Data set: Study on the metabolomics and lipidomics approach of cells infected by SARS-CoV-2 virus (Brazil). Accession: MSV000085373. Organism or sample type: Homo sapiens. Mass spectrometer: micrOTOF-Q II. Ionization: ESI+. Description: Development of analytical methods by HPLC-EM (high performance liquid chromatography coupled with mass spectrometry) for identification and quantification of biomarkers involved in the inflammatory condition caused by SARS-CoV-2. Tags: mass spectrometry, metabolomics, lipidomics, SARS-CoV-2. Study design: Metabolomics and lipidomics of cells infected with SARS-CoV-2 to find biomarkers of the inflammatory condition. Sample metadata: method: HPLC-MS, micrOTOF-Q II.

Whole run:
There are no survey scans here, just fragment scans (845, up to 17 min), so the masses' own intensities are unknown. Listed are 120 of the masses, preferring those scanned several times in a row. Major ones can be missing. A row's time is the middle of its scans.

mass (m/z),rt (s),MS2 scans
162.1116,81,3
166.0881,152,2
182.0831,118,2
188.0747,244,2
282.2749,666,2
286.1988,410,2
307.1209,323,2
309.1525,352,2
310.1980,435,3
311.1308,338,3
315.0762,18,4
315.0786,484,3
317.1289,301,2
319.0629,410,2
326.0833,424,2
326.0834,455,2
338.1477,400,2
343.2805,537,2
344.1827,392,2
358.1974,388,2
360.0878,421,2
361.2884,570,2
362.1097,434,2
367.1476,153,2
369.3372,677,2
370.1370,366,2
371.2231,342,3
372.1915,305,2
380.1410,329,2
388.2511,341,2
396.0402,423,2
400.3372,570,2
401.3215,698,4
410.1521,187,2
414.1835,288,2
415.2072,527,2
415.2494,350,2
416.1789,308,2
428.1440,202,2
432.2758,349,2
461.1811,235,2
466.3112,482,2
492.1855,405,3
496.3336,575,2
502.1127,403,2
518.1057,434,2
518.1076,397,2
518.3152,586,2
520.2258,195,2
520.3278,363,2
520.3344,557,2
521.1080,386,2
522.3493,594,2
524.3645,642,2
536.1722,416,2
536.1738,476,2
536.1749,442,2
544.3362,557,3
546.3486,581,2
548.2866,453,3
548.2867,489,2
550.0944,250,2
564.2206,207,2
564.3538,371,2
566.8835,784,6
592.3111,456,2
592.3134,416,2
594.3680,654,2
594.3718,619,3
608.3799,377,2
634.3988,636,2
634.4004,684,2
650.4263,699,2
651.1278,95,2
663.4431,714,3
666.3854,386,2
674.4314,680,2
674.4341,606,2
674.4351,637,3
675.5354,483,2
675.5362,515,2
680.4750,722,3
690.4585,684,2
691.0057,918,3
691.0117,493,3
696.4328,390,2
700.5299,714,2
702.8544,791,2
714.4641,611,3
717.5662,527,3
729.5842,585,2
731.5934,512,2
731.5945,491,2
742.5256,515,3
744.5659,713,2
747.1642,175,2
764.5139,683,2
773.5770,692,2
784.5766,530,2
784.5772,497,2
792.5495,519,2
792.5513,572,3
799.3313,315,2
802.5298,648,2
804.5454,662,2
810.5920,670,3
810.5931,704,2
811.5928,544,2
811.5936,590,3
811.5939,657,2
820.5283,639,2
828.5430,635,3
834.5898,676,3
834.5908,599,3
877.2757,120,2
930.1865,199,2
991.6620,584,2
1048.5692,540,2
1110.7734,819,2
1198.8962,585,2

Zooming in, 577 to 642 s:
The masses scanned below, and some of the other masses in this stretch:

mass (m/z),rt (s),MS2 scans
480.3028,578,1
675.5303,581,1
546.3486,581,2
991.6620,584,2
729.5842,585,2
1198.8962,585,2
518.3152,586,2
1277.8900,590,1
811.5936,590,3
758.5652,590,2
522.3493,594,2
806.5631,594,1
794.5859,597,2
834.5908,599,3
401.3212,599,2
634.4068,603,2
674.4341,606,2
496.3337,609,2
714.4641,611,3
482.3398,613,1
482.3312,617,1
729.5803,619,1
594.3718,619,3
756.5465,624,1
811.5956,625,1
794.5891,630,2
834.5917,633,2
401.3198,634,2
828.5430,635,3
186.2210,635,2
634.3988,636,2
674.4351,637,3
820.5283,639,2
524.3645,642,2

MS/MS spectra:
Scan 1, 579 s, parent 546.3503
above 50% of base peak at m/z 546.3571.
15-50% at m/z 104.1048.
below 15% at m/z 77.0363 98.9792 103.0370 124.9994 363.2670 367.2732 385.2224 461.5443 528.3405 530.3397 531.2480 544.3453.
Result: Best ion formula, uncertain: C28H53NO7P+. A better scan would help confirm this.

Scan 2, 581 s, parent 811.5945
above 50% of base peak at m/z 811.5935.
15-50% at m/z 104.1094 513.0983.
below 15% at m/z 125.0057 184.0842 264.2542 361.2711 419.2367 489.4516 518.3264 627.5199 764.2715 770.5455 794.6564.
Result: Best ion formula, uncertain: C46H85NO8P+. The selected precursor is its M+1 isotope peak.

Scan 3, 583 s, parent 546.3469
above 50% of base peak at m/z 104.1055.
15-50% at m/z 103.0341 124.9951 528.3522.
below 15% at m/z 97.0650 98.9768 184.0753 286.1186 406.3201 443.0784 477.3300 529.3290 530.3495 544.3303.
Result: Tentatively the lipid LPC 20:3 (C28H52NO7P, [M+H]+). A better scan would help confirm this. (p = 0.55).
Peak formulas, by exact mass:
104.1055: C5H14NO+
184.0753: C12H10NO+
286.1186: C13H21NO4P+
477.3300: C25H50O6P+
529.3290: C28H50O7P+

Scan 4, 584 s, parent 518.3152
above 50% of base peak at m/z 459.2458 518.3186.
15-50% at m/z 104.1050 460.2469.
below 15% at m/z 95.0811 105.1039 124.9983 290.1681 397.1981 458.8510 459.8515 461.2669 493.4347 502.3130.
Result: Tentatively the lipid LPC 16:0 (C24H50NO7P, [M+Na]+). A better scan would help confirm this. (p = 0.50).
Peak formulas, by exact mass:
459.2458: C21H41NaO7P+
518.3186: precursor

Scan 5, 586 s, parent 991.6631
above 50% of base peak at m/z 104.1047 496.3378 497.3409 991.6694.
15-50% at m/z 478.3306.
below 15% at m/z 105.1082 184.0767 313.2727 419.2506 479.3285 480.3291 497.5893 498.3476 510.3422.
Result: Appears at about the same time as scan 4, and together they fit one molecule, C24H50NO7P, as [M+Na]+ there and [2M+H]+ here. That would make the ion C48H101N2O14P2+.

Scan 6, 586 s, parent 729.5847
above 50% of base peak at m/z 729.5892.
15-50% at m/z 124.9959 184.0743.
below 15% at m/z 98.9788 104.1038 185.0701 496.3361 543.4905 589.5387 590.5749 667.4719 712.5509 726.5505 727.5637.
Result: Level 3: SM 36:2;O2 | C41H81N2O6P | [M+H]+.
Peak formulas, by exact mass:
185.0701: C11H9N2O+
543.4905: C33H68O3P+
729.5892: precursor

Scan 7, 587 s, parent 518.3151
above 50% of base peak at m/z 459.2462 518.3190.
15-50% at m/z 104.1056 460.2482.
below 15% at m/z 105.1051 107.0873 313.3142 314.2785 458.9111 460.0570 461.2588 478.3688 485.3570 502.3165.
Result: Tentatively the lipid LPC 16:0 (C24H50NO7P, [M+Na]+). A better scan would help confirm this. (p = 0.52).
Peak formulas, by exact mass:
104.1056: C5H14NO+
459.2462: C21H41NaO7P+
518.3190: precursor

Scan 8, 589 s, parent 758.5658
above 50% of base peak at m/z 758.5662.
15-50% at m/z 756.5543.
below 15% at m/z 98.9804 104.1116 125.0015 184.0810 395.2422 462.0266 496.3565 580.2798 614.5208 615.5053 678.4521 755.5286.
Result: Best ion formula, uncertain: C42H81NO8P+.

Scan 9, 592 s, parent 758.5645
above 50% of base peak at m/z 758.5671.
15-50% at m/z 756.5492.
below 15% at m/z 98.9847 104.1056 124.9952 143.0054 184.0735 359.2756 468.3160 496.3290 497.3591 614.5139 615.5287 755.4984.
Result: Composition C42H81NO8P+; not identified further.

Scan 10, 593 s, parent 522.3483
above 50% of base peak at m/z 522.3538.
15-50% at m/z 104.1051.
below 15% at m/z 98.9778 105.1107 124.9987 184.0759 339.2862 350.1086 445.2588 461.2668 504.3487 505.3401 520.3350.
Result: Composition C26H53NO7P+; not identified further.

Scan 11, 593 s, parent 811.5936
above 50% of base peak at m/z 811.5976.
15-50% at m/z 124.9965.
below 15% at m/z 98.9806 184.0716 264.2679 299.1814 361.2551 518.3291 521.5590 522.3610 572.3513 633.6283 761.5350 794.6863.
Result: Best ion formula, uncertain: C46H85NO8P+. The selected precursor is its M+1 isotope peak.

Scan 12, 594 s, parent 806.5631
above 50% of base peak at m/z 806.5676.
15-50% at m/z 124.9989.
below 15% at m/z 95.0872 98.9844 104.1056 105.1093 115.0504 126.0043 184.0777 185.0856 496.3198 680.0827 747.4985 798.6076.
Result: C46H81NO8P+; most likely C46H80NO8P as [M+H]+. No structure assigned. (p = 0.83).
Peak formulas, by exact mass:
98.9844: H4O4P+
104.1056: C5H14NO+
124.9989: C2H6O4P+
496.3198: C27H47NO5P+
806.5676: precursor

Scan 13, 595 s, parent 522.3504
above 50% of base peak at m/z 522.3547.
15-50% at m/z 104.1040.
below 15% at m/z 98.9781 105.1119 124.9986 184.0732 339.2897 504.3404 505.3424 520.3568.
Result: Composition C26H53NO7P+; not identified further.

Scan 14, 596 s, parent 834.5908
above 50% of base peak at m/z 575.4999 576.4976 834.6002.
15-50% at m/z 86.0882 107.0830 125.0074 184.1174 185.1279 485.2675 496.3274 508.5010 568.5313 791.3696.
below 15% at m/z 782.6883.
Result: Best ion formula, uncertain: C48H85NO8P+. A better scan would help confirm this. (p = 0.65).
Peak formulas, by exact mass:
485.2675: C25H42O7P+
575.4999: C37H67O4+
576.4976: C36H66NO4+
834.6002: precursor

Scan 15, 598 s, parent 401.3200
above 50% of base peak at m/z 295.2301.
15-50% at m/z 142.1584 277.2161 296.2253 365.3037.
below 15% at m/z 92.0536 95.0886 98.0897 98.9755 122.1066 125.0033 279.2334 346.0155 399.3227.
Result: Fragments with one fitting formula: 142.1584 C9H20N+. No formula scored well. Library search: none.

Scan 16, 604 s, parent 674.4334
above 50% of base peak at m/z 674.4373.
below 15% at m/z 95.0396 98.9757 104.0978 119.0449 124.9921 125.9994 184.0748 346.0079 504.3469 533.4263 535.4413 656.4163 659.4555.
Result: Best ion formula, uncertain: C35H65NO9P+. A better scan would help confirm this.

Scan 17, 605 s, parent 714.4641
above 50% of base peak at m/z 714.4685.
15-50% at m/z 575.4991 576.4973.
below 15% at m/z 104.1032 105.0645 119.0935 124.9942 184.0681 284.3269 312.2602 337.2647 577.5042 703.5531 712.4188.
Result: Best ion formula, uncertain: C38H69NO9P+. (p = 0.75).
Peak formulas, by exact mass:
575.4991: C37H67O4+
576.4973: C36H66NO4+
714.4685: precursor

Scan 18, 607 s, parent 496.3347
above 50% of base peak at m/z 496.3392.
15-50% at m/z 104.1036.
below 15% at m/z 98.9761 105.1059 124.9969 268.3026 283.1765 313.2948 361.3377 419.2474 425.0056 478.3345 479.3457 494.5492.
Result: Best ion formula, uncertain: C24H51NO7P+. A better scan would help confirm this.

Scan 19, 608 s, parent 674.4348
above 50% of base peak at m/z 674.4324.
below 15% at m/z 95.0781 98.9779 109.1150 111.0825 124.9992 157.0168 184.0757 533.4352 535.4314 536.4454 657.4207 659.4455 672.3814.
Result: Best ion formula, uncertain: C35H65NO9P+.

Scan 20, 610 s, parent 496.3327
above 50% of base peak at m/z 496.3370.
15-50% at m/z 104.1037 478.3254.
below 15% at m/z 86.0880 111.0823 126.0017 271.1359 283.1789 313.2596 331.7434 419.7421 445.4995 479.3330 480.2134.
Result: Best ion formula, uncertain: C24H51NO7P+.

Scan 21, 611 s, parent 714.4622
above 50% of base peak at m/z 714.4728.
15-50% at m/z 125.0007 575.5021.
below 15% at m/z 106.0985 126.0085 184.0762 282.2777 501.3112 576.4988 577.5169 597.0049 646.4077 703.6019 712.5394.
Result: Best ion formula, uncertain: C38H69NO9P+. A better scan would help confirm this. (p = 0.69).
Peak formulas, by exact mass:
184.0762: C12H10NO+
282.2777: C18H36NO+
575.5021: C37H67O4+
576.4988: C36H66NO4+
577.5169: C37H69O4+
646.4077: C33H61NO9P+
714.4728: precursor

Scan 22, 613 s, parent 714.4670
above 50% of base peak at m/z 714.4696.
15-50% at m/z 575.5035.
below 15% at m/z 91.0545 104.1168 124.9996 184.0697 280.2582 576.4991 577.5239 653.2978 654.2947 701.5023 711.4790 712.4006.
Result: Best ion formula, uncertain: C38H69NO9P+. (p = 0.58).
Peak formulas, by exact mass:
91.0545: C7H7+
124.9996: C2H6O4P+
575.5035: C37H67O4+
576.4991: C36H66NO4+
714.4696: precursor

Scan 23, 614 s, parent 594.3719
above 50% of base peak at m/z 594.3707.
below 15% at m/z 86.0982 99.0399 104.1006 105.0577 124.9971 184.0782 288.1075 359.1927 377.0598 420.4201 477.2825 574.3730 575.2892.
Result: Best ion formula, uncertain: C29H57NO9P+.

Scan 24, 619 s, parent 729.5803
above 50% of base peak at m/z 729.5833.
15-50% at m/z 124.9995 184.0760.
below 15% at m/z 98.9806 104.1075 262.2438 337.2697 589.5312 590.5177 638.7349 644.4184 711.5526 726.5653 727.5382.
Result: Tentatively the lipid SM 36:2;O2 (C41H81N2O6P, [M+H]+). (p = 0.58).
Peak formulas, by exact mass:
104.1075: C5H14NO+
124.9995: C2H6O4P+
184.0760: C12H10NO+
729.5833: precursor

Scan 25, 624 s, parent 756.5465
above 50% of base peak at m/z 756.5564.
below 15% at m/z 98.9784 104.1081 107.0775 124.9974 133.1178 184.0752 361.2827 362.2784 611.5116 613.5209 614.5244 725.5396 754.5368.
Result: Best ion formula, uncertain: C42H79NO8P+.

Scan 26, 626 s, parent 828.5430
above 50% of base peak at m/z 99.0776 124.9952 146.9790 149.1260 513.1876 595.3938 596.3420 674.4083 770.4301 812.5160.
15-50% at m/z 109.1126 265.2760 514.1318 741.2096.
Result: Composition C46H80NNaO8P+; not identified further. Another ion of the same compound would help confirm this.

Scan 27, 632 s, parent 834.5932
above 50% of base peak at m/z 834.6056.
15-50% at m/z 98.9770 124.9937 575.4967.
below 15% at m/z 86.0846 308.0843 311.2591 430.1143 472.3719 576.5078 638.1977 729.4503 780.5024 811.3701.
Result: Best ion formula, uncertain: C48H85NO8P+.

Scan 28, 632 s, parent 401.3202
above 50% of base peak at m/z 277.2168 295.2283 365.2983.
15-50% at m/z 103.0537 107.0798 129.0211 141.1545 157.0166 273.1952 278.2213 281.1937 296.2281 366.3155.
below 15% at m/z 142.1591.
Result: Precursor loses 2 H2O to 365.2983. Fragments with one fitting formula: 142.1591 C9H20N+, 107.0798 C3H11N2O2+, 103.0537 C8H7+. No formula scored well. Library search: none.

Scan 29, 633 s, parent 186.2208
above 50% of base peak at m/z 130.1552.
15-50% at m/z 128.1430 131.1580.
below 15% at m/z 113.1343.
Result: Composition C12H28N+; not identified further. A better scan would help confirm this. Much of the strong signal is not assigned to this ion.

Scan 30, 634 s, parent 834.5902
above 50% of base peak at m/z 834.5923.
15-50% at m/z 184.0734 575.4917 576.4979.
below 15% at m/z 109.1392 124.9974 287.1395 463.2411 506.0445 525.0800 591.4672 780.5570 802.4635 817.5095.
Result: phosphatidylcholine; PC 40:6; C48H84NO8P; [M+H]+. Only the total of carbons and double bonds is known.
Peak formulas, by exact mass:
463.2411: C22H40O8P+
576.4979: C36H66NO4+
780.5570: C45H81O8P+•
834.5923: precursor

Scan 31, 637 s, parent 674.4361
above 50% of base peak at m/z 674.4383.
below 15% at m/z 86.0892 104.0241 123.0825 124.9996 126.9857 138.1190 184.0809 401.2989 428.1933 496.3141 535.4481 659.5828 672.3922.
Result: Best ion formula, uncertain: C35H65NO9P+. A better scan would help confirm this.

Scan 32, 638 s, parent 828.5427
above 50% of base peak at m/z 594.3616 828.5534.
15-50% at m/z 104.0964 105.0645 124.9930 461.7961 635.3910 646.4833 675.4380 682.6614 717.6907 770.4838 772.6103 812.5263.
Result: Tentatively the lipid PC 38:6 (C46H80NO8P, [M+Na]+). Another ion of the same compound would help confirm this. (p = 0.67).
Peak formulas, by exact mass:
675.4380: C39H64O7P+
770.4838: C43H72NaO8P+•
812.5263: C46H78NaO8P+•
828.5534: precursor

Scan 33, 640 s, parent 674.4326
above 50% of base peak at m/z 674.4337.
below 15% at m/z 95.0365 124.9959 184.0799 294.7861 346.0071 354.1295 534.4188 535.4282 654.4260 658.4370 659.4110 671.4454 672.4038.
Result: Best ion formula, uncertain: C35H65NO9P+. A better scan would help confirm this. (p = 0.72).
Peak formulas, by exact mass:
95.0365: C5H5NO+•
184.0799: C5H14NO6+
534.4188: C33H59O3P+•
535.4282: C33H60O3P+
659.4110: C34H62NO9P+•
674.4337: precursor

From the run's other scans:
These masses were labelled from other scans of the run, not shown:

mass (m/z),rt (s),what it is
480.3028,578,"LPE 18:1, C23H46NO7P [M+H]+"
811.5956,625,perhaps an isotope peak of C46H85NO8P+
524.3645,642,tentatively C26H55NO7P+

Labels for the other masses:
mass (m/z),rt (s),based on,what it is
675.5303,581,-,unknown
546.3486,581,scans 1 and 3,"tentatively LPC 20:3, C28H52NO7P [M+H]+"
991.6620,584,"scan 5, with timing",probably [2M+H]+ of the molecule that gives 518.3152 (tentatively LPC 16:0)
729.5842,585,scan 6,"SM 36:2;O2, C41H81N2O6P [M+H]+"
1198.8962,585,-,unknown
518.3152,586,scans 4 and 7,"tentatively LPC 16:0, C24H50NO7P [M+Na]+"
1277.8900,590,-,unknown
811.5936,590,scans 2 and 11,perhaps an isotope peak of C46H85NO8P+
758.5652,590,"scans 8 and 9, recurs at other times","tentatively C42H81NO8P+ (perhaps background, or a peak's tail)"
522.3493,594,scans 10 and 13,probably C26H53NO7P+
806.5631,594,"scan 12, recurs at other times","probably C46H80NO8P [M+H]+ (perhaps background, or a peak's tail)"
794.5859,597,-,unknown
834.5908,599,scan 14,tentatively C48H85NO8P+
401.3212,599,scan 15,unknown
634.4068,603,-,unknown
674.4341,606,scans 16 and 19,tentatively C35H65NO9P+
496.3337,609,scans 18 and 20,tentatively C24H51NO7P+
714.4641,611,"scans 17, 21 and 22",tentatively C38H69NO9P+
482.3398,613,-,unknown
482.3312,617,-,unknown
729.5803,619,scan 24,"tentatively SM 36:2;O2, C41H81N2O6P [M+H]+"
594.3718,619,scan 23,tentatively C29H57NO9P+
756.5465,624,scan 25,tentatively C42H79NO8P+
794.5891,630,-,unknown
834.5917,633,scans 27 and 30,"PC 40:6, C48H84NO8P [M+H]+"
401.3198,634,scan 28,unknown
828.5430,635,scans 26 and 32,"tentatively PC 38:6, C46H80NO8P [M+Na]+"
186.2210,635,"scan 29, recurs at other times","probably C12H28N+ (the spectrum may be mixed) (perhaps background, or a peak's tail)"
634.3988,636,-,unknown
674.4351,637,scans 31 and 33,tentatively C35H65NO9P+
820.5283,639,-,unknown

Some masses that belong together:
- At 586 s, 2 masses probably come from one molecule, tentatively LPC 16:0 (C24H50NO7P): 518.3152 [M+Na]+ and 991.6620 [2M+H]+.